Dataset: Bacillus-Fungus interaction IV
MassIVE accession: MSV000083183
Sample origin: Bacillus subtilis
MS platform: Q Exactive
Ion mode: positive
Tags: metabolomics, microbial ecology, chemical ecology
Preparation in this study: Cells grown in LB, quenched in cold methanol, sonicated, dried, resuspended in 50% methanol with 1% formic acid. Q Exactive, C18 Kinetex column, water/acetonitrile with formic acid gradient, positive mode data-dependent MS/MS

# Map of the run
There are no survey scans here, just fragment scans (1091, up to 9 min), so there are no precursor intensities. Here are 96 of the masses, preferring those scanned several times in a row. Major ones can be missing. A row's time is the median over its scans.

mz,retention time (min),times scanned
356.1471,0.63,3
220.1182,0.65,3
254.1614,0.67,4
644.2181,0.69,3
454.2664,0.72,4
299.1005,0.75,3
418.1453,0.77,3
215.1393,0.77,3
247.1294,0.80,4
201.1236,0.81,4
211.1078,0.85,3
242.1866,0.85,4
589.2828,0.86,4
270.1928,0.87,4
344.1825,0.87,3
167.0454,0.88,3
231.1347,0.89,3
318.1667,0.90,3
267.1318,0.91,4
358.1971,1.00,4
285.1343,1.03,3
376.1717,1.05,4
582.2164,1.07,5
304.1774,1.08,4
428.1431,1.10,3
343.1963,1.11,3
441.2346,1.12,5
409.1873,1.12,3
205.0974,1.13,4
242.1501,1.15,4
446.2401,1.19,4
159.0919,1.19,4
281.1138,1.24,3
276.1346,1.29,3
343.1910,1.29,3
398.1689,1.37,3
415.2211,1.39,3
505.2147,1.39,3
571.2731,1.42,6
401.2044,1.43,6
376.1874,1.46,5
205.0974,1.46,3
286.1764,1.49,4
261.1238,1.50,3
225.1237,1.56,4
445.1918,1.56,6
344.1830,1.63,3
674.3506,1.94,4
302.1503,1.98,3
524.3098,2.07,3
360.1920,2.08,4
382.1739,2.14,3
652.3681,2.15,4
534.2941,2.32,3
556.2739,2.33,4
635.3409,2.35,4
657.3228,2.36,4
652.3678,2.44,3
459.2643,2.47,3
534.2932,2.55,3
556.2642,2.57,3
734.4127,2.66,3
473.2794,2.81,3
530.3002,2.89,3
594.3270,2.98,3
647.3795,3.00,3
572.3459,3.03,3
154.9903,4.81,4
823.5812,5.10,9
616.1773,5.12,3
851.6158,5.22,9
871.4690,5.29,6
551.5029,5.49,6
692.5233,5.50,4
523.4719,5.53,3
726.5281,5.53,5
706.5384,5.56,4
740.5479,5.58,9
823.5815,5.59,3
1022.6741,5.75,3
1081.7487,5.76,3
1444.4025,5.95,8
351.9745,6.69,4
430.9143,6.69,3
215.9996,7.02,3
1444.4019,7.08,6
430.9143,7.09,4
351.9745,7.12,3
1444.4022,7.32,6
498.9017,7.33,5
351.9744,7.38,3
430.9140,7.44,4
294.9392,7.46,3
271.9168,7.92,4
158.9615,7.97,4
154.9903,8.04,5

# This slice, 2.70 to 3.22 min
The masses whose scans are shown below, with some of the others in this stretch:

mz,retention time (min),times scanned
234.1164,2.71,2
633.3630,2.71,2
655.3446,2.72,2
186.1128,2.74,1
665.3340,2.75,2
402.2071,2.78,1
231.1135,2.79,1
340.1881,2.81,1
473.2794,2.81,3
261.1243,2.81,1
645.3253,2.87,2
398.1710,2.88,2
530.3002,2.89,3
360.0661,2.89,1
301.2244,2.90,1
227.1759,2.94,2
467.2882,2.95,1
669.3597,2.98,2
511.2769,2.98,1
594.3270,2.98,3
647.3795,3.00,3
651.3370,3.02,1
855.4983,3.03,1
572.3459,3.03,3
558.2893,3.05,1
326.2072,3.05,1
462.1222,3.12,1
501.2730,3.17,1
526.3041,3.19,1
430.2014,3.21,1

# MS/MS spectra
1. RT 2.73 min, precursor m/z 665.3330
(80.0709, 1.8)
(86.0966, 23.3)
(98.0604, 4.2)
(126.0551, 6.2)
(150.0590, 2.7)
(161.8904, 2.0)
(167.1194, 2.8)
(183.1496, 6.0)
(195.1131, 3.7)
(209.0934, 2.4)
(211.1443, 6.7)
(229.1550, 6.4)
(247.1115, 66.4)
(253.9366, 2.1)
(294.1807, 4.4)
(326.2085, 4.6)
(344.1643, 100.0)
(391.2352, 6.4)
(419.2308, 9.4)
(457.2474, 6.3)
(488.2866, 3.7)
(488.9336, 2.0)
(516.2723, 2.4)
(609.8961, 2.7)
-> By mass alone: 126.0551 C6H8NO2+, 86.0966 C5H12N+. Possible markers: 86.0966 (leucine or isoleucine immonium).

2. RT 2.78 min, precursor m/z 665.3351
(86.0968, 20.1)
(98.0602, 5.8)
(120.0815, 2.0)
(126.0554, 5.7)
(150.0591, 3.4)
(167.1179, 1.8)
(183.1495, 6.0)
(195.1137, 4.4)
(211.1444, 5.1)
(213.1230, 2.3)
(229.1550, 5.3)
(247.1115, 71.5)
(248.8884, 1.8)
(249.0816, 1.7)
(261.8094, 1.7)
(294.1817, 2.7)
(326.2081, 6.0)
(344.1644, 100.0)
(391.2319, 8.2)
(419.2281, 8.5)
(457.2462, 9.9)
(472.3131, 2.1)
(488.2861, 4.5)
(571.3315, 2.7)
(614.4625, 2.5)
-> By mass alone: 126.0554 C6H8NO2+, 98.0602 C5H8NO+, 86.0968 C5H12N+. Possible markers: 86.0968 (leucine or isoleucine immonium).

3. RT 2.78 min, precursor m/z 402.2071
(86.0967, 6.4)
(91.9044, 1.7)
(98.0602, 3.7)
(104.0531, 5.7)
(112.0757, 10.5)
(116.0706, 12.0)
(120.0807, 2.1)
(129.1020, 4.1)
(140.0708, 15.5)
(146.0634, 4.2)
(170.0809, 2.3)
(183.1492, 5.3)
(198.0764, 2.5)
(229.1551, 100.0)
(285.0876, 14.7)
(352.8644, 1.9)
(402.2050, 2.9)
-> Peaks explained: 229.1551 C11H21N2O3+, 140.0708 C7H10NO2+. C18H32N3O5S+; most likely C18H31N3O5S as [M+H]+. No structure assigned.

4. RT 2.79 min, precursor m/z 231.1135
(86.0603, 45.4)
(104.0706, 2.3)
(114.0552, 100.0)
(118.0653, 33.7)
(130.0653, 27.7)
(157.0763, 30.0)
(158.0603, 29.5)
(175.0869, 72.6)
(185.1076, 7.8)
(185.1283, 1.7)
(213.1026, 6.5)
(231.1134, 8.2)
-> Assigned ions: 175.0869 C10H11N2O+, 114.0552 C5H8NO2+. [M+H]+ of C13H14N2O2, probably N-[2-(1H-indol-3-yl)-2-oxoethyl]propanamide, CCC(=O)NCC(=O)c1c[nH]c2ccccc12. Likely class: Indoles and derivatives.
Candidates for C13H14N2O2 [M+H]+, with the chance of each:
- 76% N-[2-(1H-indol-3-yl)-2-oxoethyl]propanamide, CCC(=O)NCC(=O)c1c[nH]c2ccccc12
- 24% none of these

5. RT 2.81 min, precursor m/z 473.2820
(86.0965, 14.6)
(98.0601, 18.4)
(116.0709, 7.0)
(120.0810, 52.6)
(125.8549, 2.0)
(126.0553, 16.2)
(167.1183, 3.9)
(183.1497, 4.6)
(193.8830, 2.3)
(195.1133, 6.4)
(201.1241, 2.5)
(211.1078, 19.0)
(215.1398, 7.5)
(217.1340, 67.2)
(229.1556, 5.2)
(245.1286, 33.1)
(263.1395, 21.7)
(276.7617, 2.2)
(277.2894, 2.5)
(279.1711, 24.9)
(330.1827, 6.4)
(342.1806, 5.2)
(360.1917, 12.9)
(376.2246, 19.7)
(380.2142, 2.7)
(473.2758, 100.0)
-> By mass alone: 167.1183 C9H15N2O+, 126.0553 C6H8NO2+, 120.0810 C8H10N+, 116.0709 C5H10NO2+, 86.0965 C5H12N+. Possible markers: 120.0810 (phenylalanine immonium), 86.0965 (leucine or isoleucine immonium).

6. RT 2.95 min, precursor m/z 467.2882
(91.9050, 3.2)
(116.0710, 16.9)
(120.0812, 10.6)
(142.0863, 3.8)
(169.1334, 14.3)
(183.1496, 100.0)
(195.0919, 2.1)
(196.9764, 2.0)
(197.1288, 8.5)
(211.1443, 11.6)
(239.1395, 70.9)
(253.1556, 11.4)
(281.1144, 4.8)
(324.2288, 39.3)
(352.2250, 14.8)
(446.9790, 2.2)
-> Best ion formula, uncertain: C23H39N4O6+. This ion alone may not settle the call.

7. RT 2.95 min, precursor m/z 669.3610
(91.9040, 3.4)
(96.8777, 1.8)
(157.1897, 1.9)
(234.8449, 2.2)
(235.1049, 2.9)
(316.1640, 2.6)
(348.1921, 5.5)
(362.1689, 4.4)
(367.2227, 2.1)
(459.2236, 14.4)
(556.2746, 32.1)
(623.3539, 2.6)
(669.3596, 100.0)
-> C32H50N6NaO8+; most likely C32H50N6O8 as [M+Na]+. No structure assigned.

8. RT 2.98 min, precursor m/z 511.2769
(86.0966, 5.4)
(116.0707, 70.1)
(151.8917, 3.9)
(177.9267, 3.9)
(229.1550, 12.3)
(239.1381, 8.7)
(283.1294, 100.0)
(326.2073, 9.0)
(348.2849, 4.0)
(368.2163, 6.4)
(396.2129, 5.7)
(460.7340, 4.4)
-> Assigned product ions: 283.1294 C13H19N2O5+, 229.1550 C11H21N2O3+, 116.0707 C5H10NO2+. Best ion formula, uncertain: C24H39N4O8+.

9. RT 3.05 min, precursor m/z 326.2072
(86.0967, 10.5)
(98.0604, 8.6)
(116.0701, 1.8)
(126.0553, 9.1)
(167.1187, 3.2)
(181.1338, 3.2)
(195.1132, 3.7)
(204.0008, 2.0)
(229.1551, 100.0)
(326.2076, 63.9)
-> Composition C16H28N3O4+; not identified further. Likely class: Polypeptides.

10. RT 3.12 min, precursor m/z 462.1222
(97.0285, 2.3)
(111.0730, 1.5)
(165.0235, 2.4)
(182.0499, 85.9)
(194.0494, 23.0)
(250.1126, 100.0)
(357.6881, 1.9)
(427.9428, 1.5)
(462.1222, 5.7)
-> [M+H]+ of C16H24N5O7PS, probably 2-methylthio-N(6)-dimethylallyladenine 5'-monophosphate, CSc1nc(NCC=C(C)C)c2ncn(C3OC(COP(=O)(O)O)C(O)C3O)c2n1. Likely class: Purine nucleotides.
Candidates for C16H24N5O7PS [M+H]+, with the chance of each:
- 76% 2-methylthio-N(6)-dimethylallyladenine 5'-monophosphate, CSc1nc(NCC=C(C)C)c2ncn(C3OC(COP(=O)(O)O)C(O)C3O)c2n1
- 24% none of these

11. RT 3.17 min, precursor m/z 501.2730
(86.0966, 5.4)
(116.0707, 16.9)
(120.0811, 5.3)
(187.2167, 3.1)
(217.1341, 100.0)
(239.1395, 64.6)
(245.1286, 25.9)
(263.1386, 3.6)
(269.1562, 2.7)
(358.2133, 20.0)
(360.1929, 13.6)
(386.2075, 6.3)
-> By mass alone: 120.0811 C8H10N+, 116.0707 C5H10NO2+, 86.0966 C5H12N+.

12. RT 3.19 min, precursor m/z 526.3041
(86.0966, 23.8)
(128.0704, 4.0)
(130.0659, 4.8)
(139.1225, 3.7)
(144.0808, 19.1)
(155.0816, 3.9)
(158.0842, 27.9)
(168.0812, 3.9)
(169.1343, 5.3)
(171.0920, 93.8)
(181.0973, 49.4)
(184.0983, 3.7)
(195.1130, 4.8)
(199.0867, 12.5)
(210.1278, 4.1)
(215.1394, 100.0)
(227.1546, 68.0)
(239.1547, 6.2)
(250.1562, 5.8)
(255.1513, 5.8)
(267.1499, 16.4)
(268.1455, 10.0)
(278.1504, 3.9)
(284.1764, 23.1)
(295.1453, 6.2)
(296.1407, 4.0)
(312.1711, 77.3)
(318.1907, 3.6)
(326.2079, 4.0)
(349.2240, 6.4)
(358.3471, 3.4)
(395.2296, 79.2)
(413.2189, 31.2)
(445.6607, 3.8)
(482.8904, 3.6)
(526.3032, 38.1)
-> Best ion formula, uncertain: C28H40N5O5+.

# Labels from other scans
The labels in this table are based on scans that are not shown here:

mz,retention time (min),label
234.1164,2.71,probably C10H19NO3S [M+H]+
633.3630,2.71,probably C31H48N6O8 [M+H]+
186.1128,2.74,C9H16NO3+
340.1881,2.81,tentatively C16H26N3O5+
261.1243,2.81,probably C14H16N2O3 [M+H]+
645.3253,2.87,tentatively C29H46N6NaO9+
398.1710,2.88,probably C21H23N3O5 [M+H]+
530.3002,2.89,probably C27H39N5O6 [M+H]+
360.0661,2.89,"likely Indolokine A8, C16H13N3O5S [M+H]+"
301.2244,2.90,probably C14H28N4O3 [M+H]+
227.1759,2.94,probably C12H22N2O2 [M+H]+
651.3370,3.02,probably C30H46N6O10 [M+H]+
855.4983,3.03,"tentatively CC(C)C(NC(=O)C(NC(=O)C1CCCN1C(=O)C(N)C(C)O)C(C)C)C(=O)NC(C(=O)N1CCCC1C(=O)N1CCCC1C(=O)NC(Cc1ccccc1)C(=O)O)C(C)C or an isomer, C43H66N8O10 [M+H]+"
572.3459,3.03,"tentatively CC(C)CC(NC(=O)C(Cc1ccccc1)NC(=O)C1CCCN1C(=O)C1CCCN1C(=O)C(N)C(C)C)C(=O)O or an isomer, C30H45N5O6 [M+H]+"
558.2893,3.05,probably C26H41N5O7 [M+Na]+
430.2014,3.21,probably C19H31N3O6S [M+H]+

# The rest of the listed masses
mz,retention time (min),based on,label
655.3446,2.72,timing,probably [M+Na]+ of the molecule that gives 633.3630 (C31H48N6O8)
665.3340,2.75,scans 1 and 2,no label
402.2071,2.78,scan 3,probably C18H31N3O5S [M+H]+
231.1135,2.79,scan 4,"likely N-[2-(1H-indol-3-yl)-2-oxoethyl]propanamide, C13H14N2O2 [M+H]+"
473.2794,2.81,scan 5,no label
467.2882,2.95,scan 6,tentatively C23H39N4O6+
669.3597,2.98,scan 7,probably C32H50N6O8 [M+Na]+
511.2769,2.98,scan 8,tentatively C24H39N4O8+
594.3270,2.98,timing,probably [M+Na]+ of the molecule that gives 572.3459 (C30H45N5O6)
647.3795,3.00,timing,probably [M+H]+ of the molecule that gives 669.3597 (C32H50N6O8)
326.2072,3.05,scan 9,C16H28N3O4+
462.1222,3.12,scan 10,"likely 2-methylthio-N(6)-dimethylallyladenine 5'-monophosphate, C16H24N5O7PS [M+H]+"
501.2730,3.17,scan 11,no label
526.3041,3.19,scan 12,tentatively C28H40N5O5+

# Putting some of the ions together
- At 2.71 min, 2 masses probably come from one molecule, C31H48N6O8: 633.3630 [M+H]+ and 655.3446 [M+Na]+.
- At 2.98 min, 2 masses probably come from one molecule, C32H50N6O8: 669.3597 [M+Na]+ and 647.3795 [M+H]+.
- At 3.03 min, 2 masses probably come from one molecule, tentatively CC(C)CC(NC(=O)C(Cc1ccccc1)NC(=O)C1CCCN1C(=O)C1CCCN1C(=O)C(N)C(C)C)C(=O)O or an isomer (C30H45N5O6): 572.3459 [M+H]+ and 594.3270 [M+Na]+.